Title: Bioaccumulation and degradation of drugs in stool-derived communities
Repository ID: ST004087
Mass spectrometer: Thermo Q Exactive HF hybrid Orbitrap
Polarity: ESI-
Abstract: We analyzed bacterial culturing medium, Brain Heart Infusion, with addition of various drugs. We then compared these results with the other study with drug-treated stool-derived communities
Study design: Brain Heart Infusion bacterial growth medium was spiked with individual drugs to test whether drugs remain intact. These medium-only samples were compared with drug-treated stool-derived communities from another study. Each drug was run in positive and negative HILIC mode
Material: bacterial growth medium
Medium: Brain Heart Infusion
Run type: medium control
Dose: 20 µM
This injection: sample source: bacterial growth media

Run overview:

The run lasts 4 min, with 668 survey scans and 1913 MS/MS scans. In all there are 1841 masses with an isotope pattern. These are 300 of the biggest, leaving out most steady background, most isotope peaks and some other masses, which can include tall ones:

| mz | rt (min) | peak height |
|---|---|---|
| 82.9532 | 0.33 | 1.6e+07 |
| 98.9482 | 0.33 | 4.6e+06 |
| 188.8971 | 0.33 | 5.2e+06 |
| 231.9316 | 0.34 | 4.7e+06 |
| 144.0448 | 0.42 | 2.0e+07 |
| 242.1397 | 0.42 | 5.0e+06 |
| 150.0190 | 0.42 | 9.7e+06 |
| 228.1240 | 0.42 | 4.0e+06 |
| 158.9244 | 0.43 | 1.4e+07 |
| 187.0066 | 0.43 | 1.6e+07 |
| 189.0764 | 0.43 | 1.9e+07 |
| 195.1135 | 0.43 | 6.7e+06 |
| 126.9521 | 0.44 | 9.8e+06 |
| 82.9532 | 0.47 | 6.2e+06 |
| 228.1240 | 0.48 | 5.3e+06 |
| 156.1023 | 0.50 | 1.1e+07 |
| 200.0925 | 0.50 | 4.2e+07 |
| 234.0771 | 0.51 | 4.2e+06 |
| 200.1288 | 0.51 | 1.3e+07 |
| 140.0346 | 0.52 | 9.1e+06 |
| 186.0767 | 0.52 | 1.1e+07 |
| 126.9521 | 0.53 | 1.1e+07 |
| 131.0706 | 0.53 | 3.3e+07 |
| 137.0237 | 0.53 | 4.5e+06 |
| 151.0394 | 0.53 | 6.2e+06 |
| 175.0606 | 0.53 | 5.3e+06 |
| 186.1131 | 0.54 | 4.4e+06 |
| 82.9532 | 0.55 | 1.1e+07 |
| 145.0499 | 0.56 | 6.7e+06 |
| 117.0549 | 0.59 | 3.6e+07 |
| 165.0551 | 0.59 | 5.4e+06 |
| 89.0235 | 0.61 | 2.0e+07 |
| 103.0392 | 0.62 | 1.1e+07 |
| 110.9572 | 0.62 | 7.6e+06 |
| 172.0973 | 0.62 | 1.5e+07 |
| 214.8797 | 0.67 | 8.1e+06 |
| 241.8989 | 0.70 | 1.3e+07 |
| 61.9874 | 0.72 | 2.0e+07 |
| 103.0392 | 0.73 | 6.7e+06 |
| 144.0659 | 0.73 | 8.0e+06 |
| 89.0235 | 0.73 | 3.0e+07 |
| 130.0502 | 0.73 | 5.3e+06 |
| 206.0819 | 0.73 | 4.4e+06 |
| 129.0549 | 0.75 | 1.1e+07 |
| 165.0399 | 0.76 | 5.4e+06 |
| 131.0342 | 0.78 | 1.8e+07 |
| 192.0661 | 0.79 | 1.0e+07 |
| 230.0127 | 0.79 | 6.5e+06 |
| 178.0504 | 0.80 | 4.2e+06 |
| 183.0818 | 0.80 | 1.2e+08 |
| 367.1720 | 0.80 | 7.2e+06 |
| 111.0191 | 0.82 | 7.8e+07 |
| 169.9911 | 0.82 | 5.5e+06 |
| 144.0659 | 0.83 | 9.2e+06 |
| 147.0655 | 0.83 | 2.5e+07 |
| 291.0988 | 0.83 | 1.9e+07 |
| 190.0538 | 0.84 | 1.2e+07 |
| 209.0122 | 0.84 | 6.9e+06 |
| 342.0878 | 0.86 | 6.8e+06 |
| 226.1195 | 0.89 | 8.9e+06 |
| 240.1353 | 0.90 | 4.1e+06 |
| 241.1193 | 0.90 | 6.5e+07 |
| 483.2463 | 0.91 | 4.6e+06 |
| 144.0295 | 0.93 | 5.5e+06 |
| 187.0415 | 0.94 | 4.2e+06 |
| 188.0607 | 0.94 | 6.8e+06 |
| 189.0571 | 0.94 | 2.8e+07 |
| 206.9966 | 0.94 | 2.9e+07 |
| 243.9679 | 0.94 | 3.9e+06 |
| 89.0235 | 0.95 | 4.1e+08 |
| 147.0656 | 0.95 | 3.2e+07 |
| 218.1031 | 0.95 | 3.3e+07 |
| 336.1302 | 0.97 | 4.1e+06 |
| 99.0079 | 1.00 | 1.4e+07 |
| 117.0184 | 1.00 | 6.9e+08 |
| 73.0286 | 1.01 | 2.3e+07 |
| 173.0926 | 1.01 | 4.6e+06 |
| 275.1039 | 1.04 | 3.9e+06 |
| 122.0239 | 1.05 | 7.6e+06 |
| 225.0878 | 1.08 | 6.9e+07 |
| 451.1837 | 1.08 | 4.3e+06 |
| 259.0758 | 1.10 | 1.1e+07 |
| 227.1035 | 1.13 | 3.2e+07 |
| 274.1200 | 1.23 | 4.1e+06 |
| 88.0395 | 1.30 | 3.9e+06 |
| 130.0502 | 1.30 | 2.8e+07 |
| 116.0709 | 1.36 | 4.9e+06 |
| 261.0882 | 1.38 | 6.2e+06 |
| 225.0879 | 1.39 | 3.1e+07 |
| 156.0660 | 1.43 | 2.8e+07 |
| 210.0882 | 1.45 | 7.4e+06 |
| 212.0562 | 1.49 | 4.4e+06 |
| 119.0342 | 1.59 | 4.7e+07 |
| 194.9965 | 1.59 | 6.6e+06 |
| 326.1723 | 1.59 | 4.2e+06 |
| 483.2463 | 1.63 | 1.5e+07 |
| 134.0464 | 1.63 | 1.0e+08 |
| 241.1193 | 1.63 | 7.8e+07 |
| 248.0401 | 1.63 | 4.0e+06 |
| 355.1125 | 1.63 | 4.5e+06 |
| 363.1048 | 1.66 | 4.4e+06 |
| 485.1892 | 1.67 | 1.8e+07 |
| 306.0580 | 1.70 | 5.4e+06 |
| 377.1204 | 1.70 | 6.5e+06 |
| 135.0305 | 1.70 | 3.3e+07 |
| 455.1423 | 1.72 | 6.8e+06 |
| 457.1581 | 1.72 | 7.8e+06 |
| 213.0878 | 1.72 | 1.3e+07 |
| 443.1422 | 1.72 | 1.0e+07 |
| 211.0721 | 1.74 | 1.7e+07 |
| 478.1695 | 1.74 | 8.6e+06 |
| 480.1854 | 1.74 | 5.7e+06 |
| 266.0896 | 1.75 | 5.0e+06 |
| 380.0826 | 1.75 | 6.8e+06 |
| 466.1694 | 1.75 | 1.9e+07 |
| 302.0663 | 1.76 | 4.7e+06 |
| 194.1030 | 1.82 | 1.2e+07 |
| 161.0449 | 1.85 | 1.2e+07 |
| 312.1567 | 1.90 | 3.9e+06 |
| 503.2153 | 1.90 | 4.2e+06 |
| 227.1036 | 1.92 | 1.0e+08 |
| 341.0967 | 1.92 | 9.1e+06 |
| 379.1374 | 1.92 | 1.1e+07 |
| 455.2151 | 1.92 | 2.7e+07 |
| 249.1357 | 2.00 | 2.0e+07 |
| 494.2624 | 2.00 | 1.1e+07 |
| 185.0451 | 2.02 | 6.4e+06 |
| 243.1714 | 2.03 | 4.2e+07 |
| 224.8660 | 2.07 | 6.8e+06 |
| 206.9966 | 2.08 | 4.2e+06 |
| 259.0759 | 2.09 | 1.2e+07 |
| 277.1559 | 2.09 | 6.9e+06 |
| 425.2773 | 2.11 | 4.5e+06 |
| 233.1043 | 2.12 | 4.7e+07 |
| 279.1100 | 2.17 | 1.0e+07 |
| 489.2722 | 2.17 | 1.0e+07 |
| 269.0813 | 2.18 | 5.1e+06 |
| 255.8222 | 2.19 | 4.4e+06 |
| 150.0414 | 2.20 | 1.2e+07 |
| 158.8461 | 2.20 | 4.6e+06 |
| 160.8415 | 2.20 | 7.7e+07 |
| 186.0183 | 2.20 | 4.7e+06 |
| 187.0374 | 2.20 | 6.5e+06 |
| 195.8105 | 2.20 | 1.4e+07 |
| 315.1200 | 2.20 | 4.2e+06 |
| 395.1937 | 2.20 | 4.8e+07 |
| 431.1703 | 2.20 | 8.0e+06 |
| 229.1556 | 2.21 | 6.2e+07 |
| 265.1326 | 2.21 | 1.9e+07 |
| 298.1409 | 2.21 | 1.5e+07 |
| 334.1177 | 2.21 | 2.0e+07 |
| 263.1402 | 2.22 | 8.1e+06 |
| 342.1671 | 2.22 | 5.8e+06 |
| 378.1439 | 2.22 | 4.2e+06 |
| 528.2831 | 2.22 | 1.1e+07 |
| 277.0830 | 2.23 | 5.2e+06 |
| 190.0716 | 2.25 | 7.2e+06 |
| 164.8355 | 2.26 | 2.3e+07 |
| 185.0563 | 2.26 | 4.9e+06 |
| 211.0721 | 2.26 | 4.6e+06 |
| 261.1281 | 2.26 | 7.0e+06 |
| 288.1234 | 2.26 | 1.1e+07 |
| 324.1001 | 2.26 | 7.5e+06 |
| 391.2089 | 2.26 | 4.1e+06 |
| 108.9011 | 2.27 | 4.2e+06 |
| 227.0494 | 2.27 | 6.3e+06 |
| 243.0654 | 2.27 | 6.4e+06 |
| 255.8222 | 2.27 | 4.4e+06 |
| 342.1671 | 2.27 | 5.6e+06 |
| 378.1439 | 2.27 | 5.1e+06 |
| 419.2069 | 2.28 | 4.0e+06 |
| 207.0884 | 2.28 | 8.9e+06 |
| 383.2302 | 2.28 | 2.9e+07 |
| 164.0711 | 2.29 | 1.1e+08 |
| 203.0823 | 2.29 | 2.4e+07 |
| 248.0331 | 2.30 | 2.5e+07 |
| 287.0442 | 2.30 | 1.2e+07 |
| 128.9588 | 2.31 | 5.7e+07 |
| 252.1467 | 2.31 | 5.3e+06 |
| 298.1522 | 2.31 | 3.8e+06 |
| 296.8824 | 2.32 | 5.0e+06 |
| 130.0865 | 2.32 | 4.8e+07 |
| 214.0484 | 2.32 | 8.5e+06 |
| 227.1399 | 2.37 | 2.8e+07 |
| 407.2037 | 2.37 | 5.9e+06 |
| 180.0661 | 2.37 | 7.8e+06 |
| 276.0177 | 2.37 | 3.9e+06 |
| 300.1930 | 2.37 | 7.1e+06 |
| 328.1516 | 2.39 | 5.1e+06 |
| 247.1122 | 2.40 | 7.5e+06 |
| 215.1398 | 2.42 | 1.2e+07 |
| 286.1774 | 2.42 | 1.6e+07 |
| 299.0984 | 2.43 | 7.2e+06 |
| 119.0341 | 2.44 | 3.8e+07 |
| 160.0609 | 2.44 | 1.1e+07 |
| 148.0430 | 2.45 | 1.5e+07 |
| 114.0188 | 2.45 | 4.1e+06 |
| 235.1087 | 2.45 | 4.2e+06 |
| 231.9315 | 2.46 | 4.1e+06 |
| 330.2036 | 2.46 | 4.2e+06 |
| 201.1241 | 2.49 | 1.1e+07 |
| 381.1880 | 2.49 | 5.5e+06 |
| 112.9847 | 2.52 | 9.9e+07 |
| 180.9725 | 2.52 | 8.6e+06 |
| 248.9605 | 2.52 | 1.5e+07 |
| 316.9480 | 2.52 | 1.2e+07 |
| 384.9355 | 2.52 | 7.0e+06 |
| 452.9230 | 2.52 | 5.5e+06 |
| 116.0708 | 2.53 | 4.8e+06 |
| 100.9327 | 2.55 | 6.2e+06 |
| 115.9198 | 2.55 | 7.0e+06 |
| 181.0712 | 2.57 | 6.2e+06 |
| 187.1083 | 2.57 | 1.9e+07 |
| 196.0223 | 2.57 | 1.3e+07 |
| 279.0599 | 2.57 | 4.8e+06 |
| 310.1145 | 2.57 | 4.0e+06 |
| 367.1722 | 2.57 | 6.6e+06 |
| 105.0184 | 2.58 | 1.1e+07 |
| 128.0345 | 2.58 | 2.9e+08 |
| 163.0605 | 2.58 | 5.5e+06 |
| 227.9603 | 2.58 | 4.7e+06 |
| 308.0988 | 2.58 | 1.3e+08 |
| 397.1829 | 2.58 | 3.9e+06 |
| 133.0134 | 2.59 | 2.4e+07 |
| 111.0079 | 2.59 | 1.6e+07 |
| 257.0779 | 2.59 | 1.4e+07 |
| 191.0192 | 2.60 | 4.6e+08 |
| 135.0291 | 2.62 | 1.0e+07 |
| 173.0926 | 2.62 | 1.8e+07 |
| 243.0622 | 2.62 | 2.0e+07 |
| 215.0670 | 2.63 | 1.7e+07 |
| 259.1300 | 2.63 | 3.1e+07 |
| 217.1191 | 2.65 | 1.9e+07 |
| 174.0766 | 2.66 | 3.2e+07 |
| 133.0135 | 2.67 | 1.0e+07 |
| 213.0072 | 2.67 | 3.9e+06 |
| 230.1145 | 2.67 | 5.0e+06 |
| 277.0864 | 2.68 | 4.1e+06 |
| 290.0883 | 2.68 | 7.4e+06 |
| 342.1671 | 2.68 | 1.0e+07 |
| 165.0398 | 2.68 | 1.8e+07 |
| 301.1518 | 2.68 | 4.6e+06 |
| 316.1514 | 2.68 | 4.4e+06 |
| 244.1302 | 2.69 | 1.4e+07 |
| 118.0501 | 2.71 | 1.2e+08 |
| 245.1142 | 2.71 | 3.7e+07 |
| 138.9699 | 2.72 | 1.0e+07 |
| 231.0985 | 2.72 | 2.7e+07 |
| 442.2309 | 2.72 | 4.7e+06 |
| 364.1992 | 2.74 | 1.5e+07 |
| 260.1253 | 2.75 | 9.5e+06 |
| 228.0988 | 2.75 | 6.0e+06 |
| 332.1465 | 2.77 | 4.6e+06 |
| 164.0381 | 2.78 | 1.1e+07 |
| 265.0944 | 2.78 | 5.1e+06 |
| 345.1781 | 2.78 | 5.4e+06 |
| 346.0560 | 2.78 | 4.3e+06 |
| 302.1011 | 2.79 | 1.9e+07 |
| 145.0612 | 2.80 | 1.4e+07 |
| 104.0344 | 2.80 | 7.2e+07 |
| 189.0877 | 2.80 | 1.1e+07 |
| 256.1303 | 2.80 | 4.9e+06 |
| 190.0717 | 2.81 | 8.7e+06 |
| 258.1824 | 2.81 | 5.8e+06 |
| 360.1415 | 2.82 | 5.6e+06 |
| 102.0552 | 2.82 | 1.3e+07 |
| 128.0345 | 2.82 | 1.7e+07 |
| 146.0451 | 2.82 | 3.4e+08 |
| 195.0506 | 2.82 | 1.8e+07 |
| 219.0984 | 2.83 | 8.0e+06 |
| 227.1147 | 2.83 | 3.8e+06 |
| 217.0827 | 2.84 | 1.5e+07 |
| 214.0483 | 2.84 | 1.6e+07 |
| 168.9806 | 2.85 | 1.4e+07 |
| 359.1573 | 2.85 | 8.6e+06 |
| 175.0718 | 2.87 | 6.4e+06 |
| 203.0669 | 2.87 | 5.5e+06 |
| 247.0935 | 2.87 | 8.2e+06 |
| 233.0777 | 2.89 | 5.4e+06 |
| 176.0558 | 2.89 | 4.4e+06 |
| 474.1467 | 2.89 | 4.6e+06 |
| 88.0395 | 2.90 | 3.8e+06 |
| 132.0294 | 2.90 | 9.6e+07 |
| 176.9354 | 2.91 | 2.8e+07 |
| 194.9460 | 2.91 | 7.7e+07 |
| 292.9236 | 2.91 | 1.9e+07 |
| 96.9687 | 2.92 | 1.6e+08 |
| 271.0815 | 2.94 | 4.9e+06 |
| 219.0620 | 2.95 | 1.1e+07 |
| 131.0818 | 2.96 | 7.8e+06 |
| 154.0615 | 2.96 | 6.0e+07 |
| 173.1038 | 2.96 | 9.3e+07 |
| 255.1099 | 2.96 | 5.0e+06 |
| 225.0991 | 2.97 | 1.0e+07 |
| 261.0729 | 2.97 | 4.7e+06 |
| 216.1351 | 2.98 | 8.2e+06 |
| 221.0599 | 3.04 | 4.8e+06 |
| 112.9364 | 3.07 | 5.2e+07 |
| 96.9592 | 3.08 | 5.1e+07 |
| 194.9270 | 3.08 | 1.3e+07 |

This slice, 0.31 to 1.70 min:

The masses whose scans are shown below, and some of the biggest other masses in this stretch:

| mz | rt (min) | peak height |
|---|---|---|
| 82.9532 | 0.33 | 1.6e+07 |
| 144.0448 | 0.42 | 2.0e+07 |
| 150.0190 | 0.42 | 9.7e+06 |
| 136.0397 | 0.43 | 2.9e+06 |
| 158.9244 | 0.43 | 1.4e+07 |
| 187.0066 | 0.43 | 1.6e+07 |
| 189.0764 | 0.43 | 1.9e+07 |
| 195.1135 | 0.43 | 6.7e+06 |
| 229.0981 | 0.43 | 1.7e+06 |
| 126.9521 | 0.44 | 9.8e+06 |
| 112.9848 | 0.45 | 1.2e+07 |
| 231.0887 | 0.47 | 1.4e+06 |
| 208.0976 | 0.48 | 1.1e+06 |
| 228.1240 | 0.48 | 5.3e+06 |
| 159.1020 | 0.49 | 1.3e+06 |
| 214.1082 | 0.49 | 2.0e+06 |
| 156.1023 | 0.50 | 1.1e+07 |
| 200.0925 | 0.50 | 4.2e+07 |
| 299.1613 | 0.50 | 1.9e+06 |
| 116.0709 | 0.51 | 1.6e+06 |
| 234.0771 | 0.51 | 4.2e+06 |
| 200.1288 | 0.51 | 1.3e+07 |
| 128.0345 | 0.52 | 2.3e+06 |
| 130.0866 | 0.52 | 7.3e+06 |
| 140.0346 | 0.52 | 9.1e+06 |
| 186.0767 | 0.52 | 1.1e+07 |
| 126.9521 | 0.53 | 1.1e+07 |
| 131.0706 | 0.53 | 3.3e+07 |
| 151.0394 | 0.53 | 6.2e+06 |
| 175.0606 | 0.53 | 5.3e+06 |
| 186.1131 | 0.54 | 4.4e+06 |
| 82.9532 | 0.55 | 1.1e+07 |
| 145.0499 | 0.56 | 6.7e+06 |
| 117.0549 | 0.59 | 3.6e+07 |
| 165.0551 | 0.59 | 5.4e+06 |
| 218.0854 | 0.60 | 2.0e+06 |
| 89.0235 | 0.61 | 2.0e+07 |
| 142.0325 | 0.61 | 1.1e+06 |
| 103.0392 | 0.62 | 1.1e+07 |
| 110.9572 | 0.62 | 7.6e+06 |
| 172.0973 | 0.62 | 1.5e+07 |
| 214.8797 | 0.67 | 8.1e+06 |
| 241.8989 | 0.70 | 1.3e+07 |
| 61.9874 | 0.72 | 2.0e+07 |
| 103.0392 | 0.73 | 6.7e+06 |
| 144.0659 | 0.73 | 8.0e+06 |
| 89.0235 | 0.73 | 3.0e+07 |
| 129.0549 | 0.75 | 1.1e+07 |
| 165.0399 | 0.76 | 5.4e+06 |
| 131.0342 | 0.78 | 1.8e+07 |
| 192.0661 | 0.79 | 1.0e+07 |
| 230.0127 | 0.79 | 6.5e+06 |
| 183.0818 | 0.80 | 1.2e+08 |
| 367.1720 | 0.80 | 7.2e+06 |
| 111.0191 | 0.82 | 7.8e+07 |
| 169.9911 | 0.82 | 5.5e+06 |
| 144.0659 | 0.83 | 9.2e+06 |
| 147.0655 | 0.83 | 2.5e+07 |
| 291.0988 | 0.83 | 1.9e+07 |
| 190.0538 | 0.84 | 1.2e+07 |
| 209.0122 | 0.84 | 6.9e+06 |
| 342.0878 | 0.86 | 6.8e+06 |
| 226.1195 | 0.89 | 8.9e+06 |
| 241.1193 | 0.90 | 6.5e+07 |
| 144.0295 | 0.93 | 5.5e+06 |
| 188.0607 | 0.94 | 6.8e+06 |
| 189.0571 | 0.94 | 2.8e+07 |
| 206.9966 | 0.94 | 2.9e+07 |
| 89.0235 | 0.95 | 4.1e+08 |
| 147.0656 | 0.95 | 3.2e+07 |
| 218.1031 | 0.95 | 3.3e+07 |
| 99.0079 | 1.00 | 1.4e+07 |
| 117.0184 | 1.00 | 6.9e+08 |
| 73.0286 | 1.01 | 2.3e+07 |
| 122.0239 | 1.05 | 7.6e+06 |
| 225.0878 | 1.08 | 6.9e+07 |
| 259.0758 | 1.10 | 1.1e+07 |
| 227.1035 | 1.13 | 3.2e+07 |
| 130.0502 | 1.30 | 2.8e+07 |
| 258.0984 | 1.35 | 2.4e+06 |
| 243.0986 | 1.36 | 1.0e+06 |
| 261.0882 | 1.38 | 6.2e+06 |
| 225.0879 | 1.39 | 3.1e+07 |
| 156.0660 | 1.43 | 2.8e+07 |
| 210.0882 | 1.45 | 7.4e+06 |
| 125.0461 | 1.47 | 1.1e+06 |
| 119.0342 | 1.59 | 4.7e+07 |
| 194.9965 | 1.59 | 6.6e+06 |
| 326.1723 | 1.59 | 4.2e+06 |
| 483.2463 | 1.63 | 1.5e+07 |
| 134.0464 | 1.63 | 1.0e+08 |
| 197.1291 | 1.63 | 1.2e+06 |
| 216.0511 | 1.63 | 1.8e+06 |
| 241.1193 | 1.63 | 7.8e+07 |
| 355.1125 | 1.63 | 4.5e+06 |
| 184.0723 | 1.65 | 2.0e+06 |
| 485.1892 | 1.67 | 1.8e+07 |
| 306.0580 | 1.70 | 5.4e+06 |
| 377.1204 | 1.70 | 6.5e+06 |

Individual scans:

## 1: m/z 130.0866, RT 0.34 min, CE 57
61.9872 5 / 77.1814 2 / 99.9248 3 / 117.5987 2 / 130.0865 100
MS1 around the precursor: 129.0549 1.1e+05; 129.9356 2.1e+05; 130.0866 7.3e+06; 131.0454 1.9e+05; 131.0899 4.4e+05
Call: Tentative composition C6H12NO2-. This scan alone may not settle the call.

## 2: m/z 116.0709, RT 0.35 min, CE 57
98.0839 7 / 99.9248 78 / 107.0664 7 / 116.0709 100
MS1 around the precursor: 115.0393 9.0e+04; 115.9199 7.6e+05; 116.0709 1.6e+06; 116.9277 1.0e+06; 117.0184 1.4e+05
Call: Tentative composition C5H10NO2-.

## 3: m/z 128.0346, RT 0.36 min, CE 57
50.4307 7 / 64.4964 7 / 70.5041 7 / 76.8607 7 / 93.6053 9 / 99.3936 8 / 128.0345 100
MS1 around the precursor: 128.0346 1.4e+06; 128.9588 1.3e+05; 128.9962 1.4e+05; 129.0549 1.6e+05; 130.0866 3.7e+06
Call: The ion is C5H6NO3-. This scan alone may not settle the call.

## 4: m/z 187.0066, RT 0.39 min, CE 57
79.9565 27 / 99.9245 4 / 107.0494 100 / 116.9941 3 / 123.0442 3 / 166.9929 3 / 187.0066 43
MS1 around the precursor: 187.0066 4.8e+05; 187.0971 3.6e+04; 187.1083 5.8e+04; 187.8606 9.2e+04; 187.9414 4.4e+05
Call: Likely formula C7H8O4S ([M-H]-, ion C7H7O4S-). (p = 1.00). Likely class: Organic sulfuric acids and derivatives.
Annotated peaks: 107.0494: C7H7O- (SO3 lost) | 187.0066: precursor
Structure candidates for C7H8O4S [M-H]-, most likely first: 31% p-Cresol sulfate, Cc1ccc(OS(=O)(=O)O)cc1 | 10% (3-methylphenyl) hydrogen sulfate, Cc1cccc(OS(=O)(=O)O)c1 | 8% o-cresol sulfate, Cc1ccccc1OS(=O)(=O)O | 51% something else

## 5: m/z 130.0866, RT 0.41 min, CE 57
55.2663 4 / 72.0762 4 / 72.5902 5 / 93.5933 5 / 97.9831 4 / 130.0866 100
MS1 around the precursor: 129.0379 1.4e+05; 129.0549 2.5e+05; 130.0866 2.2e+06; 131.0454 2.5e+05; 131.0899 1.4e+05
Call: Tentative composition C6H12NO2-. This scan alone may not settle the call.

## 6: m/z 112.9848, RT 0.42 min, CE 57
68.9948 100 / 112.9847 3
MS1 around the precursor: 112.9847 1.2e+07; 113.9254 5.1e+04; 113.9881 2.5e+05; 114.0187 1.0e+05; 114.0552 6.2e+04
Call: [M-H]- of C2HF3O2, probably Trifluoroacetic acid, O=C(O)C(F)(F)F. This scan alone may not settle the call. (p = 0.77).
Annotated peaks: 68.9948: CF3- (CO2 lost) | 112.9847: precursor
Structure candidates for C2HF3O2 [M-H]-, most likely first: 77% Trifluoroacetic acid, O=C(O)C(F)(F)F | 23% something else

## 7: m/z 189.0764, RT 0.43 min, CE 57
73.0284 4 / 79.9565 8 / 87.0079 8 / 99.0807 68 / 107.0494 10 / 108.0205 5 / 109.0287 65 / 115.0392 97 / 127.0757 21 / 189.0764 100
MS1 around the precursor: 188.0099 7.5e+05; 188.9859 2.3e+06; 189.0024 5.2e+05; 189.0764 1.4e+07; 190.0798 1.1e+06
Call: The ion is C8H13O5-. (p = 1.00).
Annotated peaks: 73.0284: C3H5O2- | 87.0079: C3H3O3- | 99.0807: C6H11O- (C2H2O4 lost) | 107.0494: C7H7O- | 109.0287: C6H5O2- | 115.0392: C5H7O3- (C3H6O2 lost) | 127.0757: C7H11O2- (CH2O3 lost) | 189.0764: precursor

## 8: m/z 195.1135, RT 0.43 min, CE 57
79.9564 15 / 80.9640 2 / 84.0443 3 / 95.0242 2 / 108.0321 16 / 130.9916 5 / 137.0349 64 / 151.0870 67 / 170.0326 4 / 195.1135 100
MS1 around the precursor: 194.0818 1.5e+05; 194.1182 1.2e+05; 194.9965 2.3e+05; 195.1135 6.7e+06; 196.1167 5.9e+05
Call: Likely formula C10H16N2O2 ([M-H]-, ion C10H15N2O2-). (p = 0.98).
Annotated peaks: 137.0349: C6H5N2O2- (C4H10 lost) | 151.0870: C8H11N2O- (C2H4O lost) | 195.1135: precursor
Structure candidates for C10H16N2O2 [M-H]-, most likely first: 13% CC(C)Cc1ncc(C(C)O)[nH]c1=O (in silico) | 5% CCC(C)c1ncc(C(C)O)[nH]c1=O (in silico) | 4% CC(C)Cc1cnc(C(C)O)c(=O)[nH]1 (in silico) | 78% something else

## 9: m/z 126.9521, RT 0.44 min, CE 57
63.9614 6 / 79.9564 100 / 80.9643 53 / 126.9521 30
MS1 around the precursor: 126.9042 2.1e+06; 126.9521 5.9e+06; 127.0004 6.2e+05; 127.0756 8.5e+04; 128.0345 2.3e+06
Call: Likely formula CH4O3S2 ([M-H]-, ion CH3O3S2-). (p = 0.99).
Annotated peaks: 80.9643: HO3S- (CH2S lost) | 126.9521: precursor
Structure candidates for CH4O3S2 [M-H]-, most likely first: 38% sulfanylmethanesulfonic acid, O=S(=O)(O)CS | 37% sulfosulfanylmethane, CSS(=O)(=O)O | 25% something else

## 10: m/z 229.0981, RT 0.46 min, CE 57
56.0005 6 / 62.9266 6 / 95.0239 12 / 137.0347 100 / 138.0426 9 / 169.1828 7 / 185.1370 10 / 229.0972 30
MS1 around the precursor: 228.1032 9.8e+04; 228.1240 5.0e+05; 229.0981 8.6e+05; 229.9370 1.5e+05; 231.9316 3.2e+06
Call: Tentative composition C13H13N2O2-. (p = 0.54).
Annotated peaks: 95.0239: C4H3N2O- | 137.0347: C6H5N2O2- (C7H8 lost) | 229.0972: precursor

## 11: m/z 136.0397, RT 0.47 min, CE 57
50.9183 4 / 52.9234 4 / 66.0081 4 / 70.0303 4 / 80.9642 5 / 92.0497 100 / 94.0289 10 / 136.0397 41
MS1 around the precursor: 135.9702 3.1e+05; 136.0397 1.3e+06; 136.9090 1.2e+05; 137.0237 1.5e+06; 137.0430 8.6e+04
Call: Likely formula C7H7NO2 ([M-H]-, ion C7H6NO2-). (p = 0.86).
Annotated peaks: 70.0303: C3H4NO- (C4H2O lost) | 92.0497: C6H6N- (CO2 lost) | 94.0289: C5H4NO- (C2H2O lost) | 136.0397: precursor

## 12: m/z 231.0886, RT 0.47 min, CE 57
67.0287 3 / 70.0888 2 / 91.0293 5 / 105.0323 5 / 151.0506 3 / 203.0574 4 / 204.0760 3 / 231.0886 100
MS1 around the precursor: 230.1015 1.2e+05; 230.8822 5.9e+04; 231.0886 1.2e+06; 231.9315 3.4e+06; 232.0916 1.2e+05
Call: Tentative composition C11H11N4O2-. (p = 0.83).
Annotated peaks: 67.0287: C3H3N2- | 91.0293: C5H3N2- | 151.0506: C7H7N2O2- (C4H4N2 lost) | 203.0574: C9H7N4O2- (C2H4 lost) | 204.0760: C10H10N3O2- (HCN lost) | 231.0886: precursor
Structure candidates for C11H12N4O2 [M-H]-, most likely first: 20% O=C1NC(=Cc2c[nH]cn2)C(=O)N2CCCC12 (in silico) | 80% something else

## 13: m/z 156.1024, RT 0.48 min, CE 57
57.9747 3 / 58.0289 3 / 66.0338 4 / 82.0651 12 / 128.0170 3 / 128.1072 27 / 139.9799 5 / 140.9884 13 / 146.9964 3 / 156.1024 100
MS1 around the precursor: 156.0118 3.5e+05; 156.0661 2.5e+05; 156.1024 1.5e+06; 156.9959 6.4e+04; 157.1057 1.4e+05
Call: The ion is C8H14NO2-. (p = 0.99).
Annotated peaks: 58.0289: C2H4NO- (C6H10O lost) | 66.0338: C4H4N- (C4H10O2 lost) | 82.0651: C5H8N- (C3H6O2 lost) | 128.1072: C7H14NO- (CO lost) | 156.1024: precursor

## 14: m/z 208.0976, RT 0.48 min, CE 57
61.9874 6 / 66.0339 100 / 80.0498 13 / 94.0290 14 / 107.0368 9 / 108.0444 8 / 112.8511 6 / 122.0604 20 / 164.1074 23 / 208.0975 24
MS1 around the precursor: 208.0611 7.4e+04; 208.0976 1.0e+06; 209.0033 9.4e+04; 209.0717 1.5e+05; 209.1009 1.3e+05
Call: Likely formula C11H15NO3 ([M-H]-, ion C11H14NO3-). (p = 0.85).
Annotated peaks: 66.0339: C4H4N- | 80.0498: C5H6N- | 94.0290: C5H4NO- | 108.0444: C6H6NO- | 122.0604: C7H8NO- (C4H6O2 lost) | 164.1074: C10H14NO- (CO2 lost) | 208.0975: precursor

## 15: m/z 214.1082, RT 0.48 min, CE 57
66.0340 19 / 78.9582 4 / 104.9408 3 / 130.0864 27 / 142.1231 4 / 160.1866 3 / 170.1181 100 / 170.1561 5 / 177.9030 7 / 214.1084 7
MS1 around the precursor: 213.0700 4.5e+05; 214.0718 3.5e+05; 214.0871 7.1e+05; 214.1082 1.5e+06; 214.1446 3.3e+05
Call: Likely formula C10H17NO4 ([M-H]-, ion C10H16NO4-). (p = 0.96).
Annotated peaks: 66.0340: C4H4N- | 130.0864: C6H12NO2- (C4H4O2 lost) | 170.1181: C9H16NO2- (CO2 lost) | 214.1084: precursor
Structure candidates for C10H17NO4 [M-H]-, most likely first: 24% 4-methyl-2-(2-oxobutanoylamino)pentanoic acid, CCC(=O)C(=O)NC(CC(C)C)C(=O)O | 4% Dihydrokainic acid, CC(C)C1CNC(C(=O)O)C1CC(=O)O | 4% 4-methyl-2-(4-oxobutanoylamino)pentanoic acid, CC(C)CC(NC(=O)CCC=O)C(=O)O | 3% CCC(=O)C(=O)NC(C(=O)O)C(C)CC (in silico) | 65% something else

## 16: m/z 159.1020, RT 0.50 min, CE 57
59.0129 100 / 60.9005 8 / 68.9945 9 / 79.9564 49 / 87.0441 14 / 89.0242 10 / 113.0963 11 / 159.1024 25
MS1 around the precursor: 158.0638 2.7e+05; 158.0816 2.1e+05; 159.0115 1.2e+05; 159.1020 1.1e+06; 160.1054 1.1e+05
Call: The ion is C8H15O3-. (p = 0.92).
Annotated peaks: 59.0129: C2H3O2- | 87.0441: C4H7O2- (C4H8O lost) | 89.0242: C3H5O3- (C5H10 lost) | 113.0963: C7H13O- (CH2O2 lost) | 159.1024: precursor

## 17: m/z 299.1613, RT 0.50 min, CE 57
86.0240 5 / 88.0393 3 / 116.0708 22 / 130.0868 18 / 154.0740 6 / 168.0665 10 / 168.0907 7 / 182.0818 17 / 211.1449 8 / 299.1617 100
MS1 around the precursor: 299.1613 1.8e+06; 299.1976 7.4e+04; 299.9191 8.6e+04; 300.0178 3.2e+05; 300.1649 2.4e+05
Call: Likely formula C14H24N2O5 ([M-H]-, ion C14H23N2O5-). (p = 0.99). Likely class: Carboxylic acids and derivatives.
Annotated peaks: 86.0240: C3H4NO2- | 88.0393: C3H6NO2- | 116.0708: C5H10NO2- | 130.0868: C6H12NO2- | 168.0665: C8H10NO3- | 182.0818: C9H12NO3- | 211.1449: C11H19N2O2- (C3H4O3 lost) | 299.1617: precursor

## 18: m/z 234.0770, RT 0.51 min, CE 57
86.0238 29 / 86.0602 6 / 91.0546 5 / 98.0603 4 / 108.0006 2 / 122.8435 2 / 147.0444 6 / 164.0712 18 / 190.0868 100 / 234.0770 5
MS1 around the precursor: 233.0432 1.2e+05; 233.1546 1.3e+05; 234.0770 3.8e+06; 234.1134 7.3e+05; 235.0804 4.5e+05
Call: Likely formula C12H13NO4 ([M-H]-, ion C12H12NO4-). (p = 0.98).
Annotated peaks: 86.0238: C3H4NO2- | 86.0602: C4H8NO- | 91.0546: C7H7- | 98.0603: C5H8NO- | 147.0444: C9H7O2- (C3H5NO2 lost) | 164.0712: C9H10NO2- (C3H2O2 lost) | 190.0868: C11H12NO2- (CO2 lost) | 234.0770: precursor
Structure candidates for C12H13NO4 [M-H]-, most likely first: 29% 2-(2-oxopropanoylamino)-3-phenylpropanoic acid, CC(=O)C(=O)NC(Cc1ccccc1)C(=O)O | 5% 2-[[(2S)-oxirane-2-carbonyl]amino]-3-phenylpropanoic acid, O=C(O)C(Cc1ccccc1)NC(=O)C1CO1 | 4% 2-(2-carboxyethylideneamino)-3-phenylpropanoic acid, O=C(O)CC=NC(Cc1ccccc1)C(=O)O | 62% something else

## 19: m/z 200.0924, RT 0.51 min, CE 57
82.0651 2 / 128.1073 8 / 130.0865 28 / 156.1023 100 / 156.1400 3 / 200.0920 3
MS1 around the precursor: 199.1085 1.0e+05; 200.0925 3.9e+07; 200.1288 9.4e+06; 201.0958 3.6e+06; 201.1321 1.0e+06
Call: Likely formula C9H15NO4 ([M-H]-, ion C9H14NO4-). (p = 0.99).
Annotated peaks: 128.1073: C7H14NO- (C2O3 lost) | 130.0865: C6H12NO2- (C3H2O2 lost) | 156.1023: C8H14NO2- (CO2 lost) | 200.0920: precursor
Structure candidates for C9H15NO4 [M-H]-, most likely first: 10% 4-methyl-2-(2-oxopropanoylamino)pentanoic acid, CC(=O)C(=O)NC(CC(C)C)C(=O)O | 90% something else

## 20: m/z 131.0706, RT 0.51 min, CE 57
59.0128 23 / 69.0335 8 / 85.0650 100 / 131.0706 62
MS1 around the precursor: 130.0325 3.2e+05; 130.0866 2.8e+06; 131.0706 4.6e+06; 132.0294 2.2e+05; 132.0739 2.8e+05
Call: The ion is C6H11O3-. (p = 1.00).
Annotated peaks: 59.0128: C2H3O2- (C4H8O lost) | 69.0335: C4H5O- (C2H6O2 lost) | 85.0650: C5H9O- (CH2O2 lost) | 131.0706: precursor

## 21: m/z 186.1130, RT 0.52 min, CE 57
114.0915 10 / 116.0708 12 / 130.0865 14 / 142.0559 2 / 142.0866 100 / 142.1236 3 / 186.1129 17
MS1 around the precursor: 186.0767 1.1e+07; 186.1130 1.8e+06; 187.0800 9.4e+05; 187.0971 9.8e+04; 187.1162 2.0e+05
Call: Likely formula C9H17NO3 ([M-H]-, ion C9H16NO3-). (p = 0.97). Likely class: Carboxylic acids and derivatives.
Annotated peaks: 114.0915: C6H12NO- (C3H4O2 lost) | 116.0708: C5H10NO2- (C4H6O lost) | 130.0865: C6H12NO2- (C3H4O lost) | 142.0866: C7H12NO2- (C2H4O lost) | 186.1129: precursor

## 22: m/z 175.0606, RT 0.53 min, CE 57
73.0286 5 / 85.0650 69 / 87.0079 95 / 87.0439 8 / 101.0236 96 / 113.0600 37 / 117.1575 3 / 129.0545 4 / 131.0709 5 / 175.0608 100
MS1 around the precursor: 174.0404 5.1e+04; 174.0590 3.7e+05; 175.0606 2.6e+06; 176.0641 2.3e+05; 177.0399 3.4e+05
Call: The ion is C7H11O5-. (p = 1.00).
Annotated peaks: 73.0286: C3H5O2- | 85.0650: C5H9O- (C2H2O4 lost) | 87.0079: C3H3O3- (C4H8O2 lost) | 87.0439: C4H7O2- (C3H4O3 lost) | 101.0236: C4H5O3- (C3H6O2 lost) | 113.0600: C6H9O2- (CH2O3 lost) | 131.0709: C6H11O3- (CO2 lost) | 175.0608: precursor

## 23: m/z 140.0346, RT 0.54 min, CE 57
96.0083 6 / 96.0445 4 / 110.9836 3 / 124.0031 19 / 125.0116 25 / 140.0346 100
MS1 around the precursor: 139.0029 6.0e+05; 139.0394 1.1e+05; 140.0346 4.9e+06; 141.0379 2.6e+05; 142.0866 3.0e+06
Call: Likely formula C6H7NO3 ([M-H]-, ion C6H6NO3-). (p = 0.77).
Annotated peaks: 96.0083: C4H2NO2- (C2H4O lost) | 96.0445: C5H6NO- (CO2 lost) | 140.0346: precursor

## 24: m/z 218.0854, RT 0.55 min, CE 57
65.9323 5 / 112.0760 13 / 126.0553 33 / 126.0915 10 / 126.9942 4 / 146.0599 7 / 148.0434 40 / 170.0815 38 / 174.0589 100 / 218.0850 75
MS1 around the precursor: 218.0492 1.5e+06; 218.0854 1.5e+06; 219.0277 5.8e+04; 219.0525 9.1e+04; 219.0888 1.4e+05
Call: Likely formula C9H17NO3S ([M-H]-, ion C9H16NO3S-). (p = 0.98).
Annotated peaks: 112.0760: C6H10NO- | 126.0553: C6H8NO2- (C3H8OS lost) | 126.0915: C7H12NO- (C2H4O2S lost) | 146.0599: C9H8NO- | 148.0434: C5H10NO2S- (C4H6O lost) | 170.0815: C8H12NO3- (CH4S lost) | 174.0589: C7H12NO2S- (C2H4O lost) | 218.0850: precursor
Structure candidates for C9H17NO3S [M-H]-, most likely first: 44% Met-C4:0, CCCC(=O)NC(CCSC)C(=O)O | 5% 2-(2-methylpropanoylamino)-4-methylsulfanylbutanoic acid, CSCCC(NC(=O)C(C)C)C(=O)O (in silico) | 4% CSCCC(NC(C)CC=O)C(=O)O (in silico) | 47% something else

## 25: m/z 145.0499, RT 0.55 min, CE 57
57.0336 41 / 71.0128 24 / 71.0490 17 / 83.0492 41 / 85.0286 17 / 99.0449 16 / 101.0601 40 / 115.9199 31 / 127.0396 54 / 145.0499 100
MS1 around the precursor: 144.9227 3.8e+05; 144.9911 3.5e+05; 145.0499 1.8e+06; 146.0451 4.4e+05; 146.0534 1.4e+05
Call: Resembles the [M-H]- spectrum of 3-Hydroxyglutaric acid (O=C(O)CC(O)CC(=O)O, m/z 147.0299); the precursor differs by +CH2 -O. So [M-H]- of C6H10O4. Treat the relationship as a lead only.
Annotated peaks: 57.0336: C3H5O- (C3H4O3 lost) | 83.0492: C5H7O- (CH2O3 lost) | 85.0286: C4H5O2- (C2H4O2 lost) | 99.0449: C5H7O2- (CH2O2 lost) | 101.0601: C5H9O2- (CO2 lost) | 127.0396: C6H7O3- (H2O lost) | 145.0499: precursor

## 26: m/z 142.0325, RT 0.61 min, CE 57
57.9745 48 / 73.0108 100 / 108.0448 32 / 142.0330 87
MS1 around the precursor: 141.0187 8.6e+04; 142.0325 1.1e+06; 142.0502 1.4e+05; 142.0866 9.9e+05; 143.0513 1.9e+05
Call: The ion is C6H8NOS-. (p = 0.94).
Annotated peaks: 57.9745: CNS- (C5H8O lost) | 73.0108: C3H5S- (C3H3NO lost) | 108.0448: C6H6NO- (H2S lost) | 142.0330: precursor

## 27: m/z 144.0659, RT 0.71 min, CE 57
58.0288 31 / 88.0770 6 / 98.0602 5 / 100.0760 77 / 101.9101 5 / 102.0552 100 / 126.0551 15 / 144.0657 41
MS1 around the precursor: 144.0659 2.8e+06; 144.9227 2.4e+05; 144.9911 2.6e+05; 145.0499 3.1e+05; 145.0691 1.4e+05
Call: Level 2: 4-acetamidobutanoate | C6H11NO3 | [M-H]- | CC(O)=NCCCC(=O)O.
Annotated peaks: 58.0288: C2H4NO- (C4H6O2 lost) | 98.0602: C5H8NO- (CH2O2 lost) | 100.0760: C5H10NO- (CO2 lost) | 102.0552: C4H8NO2- (C2H2O lost) | 126.0551: C6H8NO2- (H2O lost) | 144.0657: precursor

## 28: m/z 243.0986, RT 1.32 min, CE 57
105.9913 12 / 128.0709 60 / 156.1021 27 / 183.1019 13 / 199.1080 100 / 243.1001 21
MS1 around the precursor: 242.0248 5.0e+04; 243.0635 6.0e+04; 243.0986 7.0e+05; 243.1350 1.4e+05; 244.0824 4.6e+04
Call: Tentative composition C10H15N2O5-. (p = 0.74).
Annotated peaks: 128.0709: C6H10NO2- | 156.1021: C8H14NO2- (C2HNO3 lost) | 199.1080: C9H15N2O3- (CO2 lost)

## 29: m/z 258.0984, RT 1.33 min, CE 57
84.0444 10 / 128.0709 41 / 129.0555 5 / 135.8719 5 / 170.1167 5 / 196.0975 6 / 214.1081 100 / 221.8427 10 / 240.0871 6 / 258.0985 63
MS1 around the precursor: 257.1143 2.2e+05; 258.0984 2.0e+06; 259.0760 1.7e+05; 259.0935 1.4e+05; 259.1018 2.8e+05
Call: Tentative composition C11H16NO6-. (p = 0.52).
Annotated peaks: 84.0444: C4H6NO- | 128.0709: C6H10NO2- | 129.0555: C6H9O3- | 170.1167: C9H16NO2- (C2O4 lost) | 196.0975: C10H14NO3- (CH2O3 lost) | 214.1081: C10H16NO4- (CO2 lost) | 240.0871: C11H14NO5- (H2O lost) | 258.0985: precursor
Structure candidates for C11H17NO6 [M-H]-, most likely first: 5% 2-(oxane-2-carbonylamino)pentanedioic acid, O=C(O)CCC(NC(=O)C1CCCCO1)C(=O)O | 4% O=C(O)CCC(C(=O)O)N1CCCCC1C(=O)O (in silico) | 4% 2-[(2-methyloxolane-2-carbonyl)amino]pentanedioic acid, CC1(C(=O)NC(CCC(=O)O)C(=O)O)CCCO1 | 87% something else

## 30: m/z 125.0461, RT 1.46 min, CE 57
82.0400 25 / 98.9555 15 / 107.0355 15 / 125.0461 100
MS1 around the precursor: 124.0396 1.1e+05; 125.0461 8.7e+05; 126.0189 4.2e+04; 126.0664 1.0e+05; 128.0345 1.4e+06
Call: Likely formula C4H6N4O ([M-H]-, ion C4H5N4O-). (p = 0.92).
Annotated peaks: 82.0400: C3H4N3- (HNCO lost) | 107.0355: C4H3N4- (H2O lost) | 125.0461: precursor
Structure candidates for C4H6N4O [M-H]-, most likely first: 48% 5-Aminoimidazole-4-carboxamide, NC(=O)c1nc[nH]c1N | 4% 1H-imidazol-5-ylurea, NC(=O)Nc1cnc[nH]1 | 48% something else

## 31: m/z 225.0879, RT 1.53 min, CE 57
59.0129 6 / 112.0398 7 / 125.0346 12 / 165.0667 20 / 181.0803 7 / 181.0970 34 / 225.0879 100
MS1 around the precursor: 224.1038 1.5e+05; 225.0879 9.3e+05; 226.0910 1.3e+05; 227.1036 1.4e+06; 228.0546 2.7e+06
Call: The ion is C10H13N2O4-. (p = 1.00). Likely class: Carboxylic acids and derivatives.
Annotated peaks: 59.0129: C2H3O2- | 112.0398: C5H6NO2- | 125.0346: C5H5N2O2- | 165.0667: C8H9N2O2- (C2H4O2 lost) | 181.0970: C9H13N2O2- (CO2 lost) | 225.0879: precursor

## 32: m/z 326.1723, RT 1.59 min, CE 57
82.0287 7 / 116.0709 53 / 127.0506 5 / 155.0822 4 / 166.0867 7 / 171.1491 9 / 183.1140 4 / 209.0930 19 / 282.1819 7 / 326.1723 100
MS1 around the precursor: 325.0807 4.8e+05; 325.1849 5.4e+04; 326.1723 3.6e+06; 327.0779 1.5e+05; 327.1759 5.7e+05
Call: The ion is C15H24N3O5-. (p = 1.00).
Annotated peaks: 82.0287: C4H4NO- | 116.0709: C5H10NO2- | 127.0506: C5H7N2O2- | 155.0822: C7H11N2O2- | 166.0867: C9H12NO2- | 171.1491: C9H19N2O- | 183.1140: C9H15N2O2- | 209.0930: C10H13N2O3- | 282.1819: C14H24N3O3- (CO2 lost) | 326.1723: precursor

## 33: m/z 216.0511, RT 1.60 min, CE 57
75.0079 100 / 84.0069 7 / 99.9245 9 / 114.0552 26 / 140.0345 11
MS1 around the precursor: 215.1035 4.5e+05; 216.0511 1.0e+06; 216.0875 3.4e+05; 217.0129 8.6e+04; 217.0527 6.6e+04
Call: Likely formula C8H11NO6 ([M-H]-, ion C8H10NO6-). (p = 0.98).
Annotated peaks: 75.0079: C2H3O3- | 114.0552: C5H8NO2- | 140.0345: C6H6NO3- (C2H4O3 lost)
Structure candidates for C8H11NO6 [M-H]-, most likely first: 15% O=C(O)COC(=O)N1CCCC1C(=O)O (in silico) | 85% something else

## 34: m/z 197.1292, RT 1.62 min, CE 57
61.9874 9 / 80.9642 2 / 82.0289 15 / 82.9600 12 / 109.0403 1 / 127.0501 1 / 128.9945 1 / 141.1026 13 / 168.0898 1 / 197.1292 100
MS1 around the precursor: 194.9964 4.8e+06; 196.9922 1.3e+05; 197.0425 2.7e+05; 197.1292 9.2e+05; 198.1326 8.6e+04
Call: The ion is C10H17N2O2-. (p = 0.99).
Annotated peaks: 82.0289: C4H4NO- | 109.0403: C5H5N2O- (C5H12O lost) | 127.0501: C5H7N2O2- (C5H10 lost) | 141.1026: C7H13N2O- (C3H4O lost) | 197.1292: precursor

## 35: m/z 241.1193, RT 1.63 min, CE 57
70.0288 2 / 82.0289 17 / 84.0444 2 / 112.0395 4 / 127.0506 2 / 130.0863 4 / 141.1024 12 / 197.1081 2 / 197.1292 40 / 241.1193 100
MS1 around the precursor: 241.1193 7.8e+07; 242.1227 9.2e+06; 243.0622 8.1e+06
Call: Likely formula C11H18N2O4 ([M-H]-, ion C11H17N2O4-). (p = 0.98).
Annotated peaks: 70.0288: C3H4NO- | 82.0289: C4H4NO- | 84.0444: C4H6NO- | 112.0395: C5H6NO2- | 127.0506: C5H7N2O2- | 130.0863: C6H12NO2- | 141.1024: C7H13N2O- | 197.1292: C10H17N2O2- (CO2 lost) | 241.1193: precursor
Structure candidates for C11H18N2O4 [M-H]-, most likely first: 41% Pyroglutamylleucine, CC(C)CC(NC(=O)C1CCC(=O)N1)C(=O)O | 28% PyroglutamylIsoleucine, CCC(C)C(NC(=O)C1CCC(=O)N1)C(=O)O | 5% 2-[(5-oxopyrrolidine-2-carbonyl)amino]hexanoic acid, CCCCC(NC(=O)C1CCC(=O)N1)C(=O)O | 26% something else

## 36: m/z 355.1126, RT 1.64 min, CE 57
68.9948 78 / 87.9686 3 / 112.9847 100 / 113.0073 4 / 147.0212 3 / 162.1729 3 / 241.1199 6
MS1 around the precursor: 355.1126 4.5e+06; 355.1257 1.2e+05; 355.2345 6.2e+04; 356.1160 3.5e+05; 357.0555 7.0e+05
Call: Appears at about the same time as scan 35, and the two masses fit one molecule, C11H18N2O4, as [M-H]- there and [M+CF3COO]- here. The ion is then C13H18F3N2O6-.
Annotated peaks: 68.9948: CF3- | 112.9847: C2F3O2-

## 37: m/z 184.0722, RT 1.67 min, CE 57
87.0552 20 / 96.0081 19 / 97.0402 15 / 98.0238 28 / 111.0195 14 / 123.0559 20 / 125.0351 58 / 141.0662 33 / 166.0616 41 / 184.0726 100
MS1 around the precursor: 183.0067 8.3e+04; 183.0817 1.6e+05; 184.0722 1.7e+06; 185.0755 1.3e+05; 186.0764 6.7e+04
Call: The ion is C7H10N3O3-. (p = 1.00).
Annotated peaks: 87.0552: C3H7N2O- (C4H3NO2 lost) | 96.0081: C4H2NO2- (C3H8N2O lost) | 97.0402: C4H5N2O- (C3H5NO2 lost) | 98.0238: C4H4NO2- (C3H6N2O lost) | 111.0195: C4H3N2O2- (C3H7NO lost) | 123.0559: C6H7N2O- (CH3NO2 lost) | 125.0351: C5H5N2O2- (C2H5NO lost) | 141.0662: C6H9N2O2- (HNCO lost) | 166.0616: C7H8N3O2- (H2O lost) | 184.0726: precursor

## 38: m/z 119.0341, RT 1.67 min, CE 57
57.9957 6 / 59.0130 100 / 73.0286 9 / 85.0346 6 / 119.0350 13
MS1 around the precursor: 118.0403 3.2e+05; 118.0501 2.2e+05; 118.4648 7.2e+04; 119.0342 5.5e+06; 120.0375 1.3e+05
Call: The ion is C4H7O4-. (p = 0.93).
Annotated peaks: 59.0130: C2H3O2- (C2H4O2 lost) | 73.0286: C3H5O2- (CH2O2 lost) | 119.0350: precursor

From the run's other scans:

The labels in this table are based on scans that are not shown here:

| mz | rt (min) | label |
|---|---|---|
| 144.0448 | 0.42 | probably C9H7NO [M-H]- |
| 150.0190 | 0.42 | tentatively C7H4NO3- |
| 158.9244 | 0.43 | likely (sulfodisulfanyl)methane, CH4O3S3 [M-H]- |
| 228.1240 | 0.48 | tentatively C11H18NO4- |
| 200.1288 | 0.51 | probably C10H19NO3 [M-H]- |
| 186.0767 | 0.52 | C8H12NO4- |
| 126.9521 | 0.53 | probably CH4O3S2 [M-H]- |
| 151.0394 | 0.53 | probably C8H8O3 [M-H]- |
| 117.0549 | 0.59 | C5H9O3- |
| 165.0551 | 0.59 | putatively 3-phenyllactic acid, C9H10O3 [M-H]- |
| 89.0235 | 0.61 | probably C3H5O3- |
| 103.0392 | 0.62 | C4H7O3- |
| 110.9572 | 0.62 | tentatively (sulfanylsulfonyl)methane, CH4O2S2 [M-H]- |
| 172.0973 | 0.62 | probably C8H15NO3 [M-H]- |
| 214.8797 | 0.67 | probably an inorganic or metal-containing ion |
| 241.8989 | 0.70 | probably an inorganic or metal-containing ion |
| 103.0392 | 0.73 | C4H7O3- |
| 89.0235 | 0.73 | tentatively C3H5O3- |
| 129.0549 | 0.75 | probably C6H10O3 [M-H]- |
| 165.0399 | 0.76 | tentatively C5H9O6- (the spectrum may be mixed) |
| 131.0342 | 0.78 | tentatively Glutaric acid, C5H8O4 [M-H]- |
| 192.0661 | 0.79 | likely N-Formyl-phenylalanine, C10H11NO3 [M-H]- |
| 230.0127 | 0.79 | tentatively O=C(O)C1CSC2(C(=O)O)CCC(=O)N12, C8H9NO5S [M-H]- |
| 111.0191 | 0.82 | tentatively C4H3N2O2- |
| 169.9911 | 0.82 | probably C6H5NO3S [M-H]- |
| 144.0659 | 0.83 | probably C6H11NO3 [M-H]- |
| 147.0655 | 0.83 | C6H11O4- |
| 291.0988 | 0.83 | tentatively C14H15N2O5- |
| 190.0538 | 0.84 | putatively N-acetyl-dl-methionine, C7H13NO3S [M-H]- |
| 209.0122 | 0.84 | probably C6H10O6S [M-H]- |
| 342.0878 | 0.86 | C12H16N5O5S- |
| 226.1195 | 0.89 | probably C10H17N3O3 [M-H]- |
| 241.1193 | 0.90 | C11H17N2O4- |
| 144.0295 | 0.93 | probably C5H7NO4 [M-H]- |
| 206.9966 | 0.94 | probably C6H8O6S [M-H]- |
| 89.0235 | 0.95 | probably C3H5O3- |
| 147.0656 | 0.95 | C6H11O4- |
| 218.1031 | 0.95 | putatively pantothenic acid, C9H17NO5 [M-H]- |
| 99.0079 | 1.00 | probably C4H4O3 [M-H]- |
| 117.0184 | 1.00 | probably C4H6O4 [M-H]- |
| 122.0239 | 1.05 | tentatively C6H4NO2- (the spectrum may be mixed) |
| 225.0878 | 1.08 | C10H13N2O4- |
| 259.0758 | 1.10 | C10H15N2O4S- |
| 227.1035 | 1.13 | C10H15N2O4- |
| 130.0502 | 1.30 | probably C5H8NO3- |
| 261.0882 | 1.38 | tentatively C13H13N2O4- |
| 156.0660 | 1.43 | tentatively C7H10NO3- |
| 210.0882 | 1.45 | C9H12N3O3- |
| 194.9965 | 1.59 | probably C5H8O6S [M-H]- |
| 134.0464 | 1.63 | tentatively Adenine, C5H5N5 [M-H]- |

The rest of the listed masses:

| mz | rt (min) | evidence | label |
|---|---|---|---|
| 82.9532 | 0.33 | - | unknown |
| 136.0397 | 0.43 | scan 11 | probably C7H7NO2 [M-H]- |
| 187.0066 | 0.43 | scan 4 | probably C7H8O4S [M-H]- |
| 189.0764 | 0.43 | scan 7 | C8H13O5- |
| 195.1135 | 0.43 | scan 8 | probably C10H16N2O2 [M-H]- |
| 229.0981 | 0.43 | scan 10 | tentatively C13H13N2O2- |
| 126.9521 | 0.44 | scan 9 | probably CH4O3S2 [M-H]- |
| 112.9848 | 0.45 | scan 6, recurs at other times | likely Trifluoroacetic acid, C2HF3O2 [M-H]-, usually a lab contaminant (perhaps background, or a peak's tail) |
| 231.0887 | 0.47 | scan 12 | tentatively C11H11N4O2- |
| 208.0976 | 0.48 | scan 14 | probably C11H15NO3 [M-H]- |
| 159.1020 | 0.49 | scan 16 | C8H15O3- |
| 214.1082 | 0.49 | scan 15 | probably C10H17NO4 [M-H]- |
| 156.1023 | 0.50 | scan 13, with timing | C8H14NO2-, probably an in-source fragment of the molecule that gives 200.0925 (C9H15NO4) |
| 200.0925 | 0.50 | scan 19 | probably C9H15NO4 [M-H]- |
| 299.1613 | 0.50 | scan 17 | probably C14H24N2O5 [M-H]- |
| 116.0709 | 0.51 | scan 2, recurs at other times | tentatively C5H10NO2- (perhaps background, or a peak's tail) |
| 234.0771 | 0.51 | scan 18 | probably C12H13NO4 [M-H]- |
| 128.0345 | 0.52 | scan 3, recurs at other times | probably C5H6NO3- (perhaps background, or a peak's tail) |
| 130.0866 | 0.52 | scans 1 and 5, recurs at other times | tentatively C6H12NO2- (perhaps background, or a peak's tail) |
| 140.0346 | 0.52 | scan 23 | probably C6H7NO3 [M-H]- |
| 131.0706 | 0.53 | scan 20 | C6H11O3- |
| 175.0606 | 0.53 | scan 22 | C7H11O5- |
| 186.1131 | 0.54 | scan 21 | probably C9H17NO3 [M-H]- |
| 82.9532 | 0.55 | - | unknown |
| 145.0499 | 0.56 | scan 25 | probably C6H10O4 [M-H]- |
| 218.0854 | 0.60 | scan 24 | probably C9H17NO3S [M-H]- |
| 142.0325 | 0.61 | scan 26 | C6H8NOS- |
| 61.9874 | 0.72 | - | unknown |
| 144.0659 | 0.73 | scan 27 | putatively 4-acetamidobutanoate, C6H11NO3 [M-H]- |
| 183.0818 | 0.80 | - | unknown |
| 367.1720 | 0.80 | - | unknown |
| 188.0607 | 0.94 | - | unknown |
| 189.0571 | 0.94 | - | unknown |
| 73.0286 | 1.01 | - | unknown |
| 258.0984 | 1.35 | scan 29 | tentatively C11H16NO6- |
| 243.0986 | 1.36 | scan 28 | tentatively C10H15N2O5- |
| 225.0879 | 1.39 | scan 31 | C10H13N2O4- |
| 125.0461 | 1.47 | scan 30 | probably C4H6N4O [M-H]- |
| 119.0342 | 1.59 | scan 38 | C4H7O4- |
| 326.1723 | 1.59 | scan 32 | C15H24N3O5- |
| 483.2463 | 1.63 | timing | probably [2M-H]- of the molecule that gives 241.1193 (C11H18N2O4) |
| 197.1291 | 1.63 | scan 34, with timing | C10H17N2O2-, probably an in-source fragment of the molecule that gives 241.1193 (C11H18N2O4) |
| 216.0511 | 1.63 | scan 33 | probably C8H11NO6 [M-H]- |
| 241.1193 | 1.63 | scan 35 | probably C11H18N2O4 [M-H]- |
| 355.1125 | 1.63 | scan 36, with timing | probably [M+CF3COO]- of the molecule that gives 241.1193 (C11H18N2O4) |
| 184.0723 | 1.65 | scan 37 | C7H10N3O3- |
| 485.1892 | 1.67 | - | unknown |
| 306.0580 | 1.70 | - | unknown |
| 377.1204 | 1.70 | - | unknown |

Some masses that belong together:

- At 0.50 min, 2 masses probably come from one molecule, C9H15NO4: 200.0925 [M-H]- and 156.1023 fragment.
- At 1.63 min, 4 masses probably come from one molecule, C11H18N2O4: 241.1193 [M-H]-, 355.1125 [M+CF3COO]-, 483.2463 [2M-H]- and 197.1291 fragment.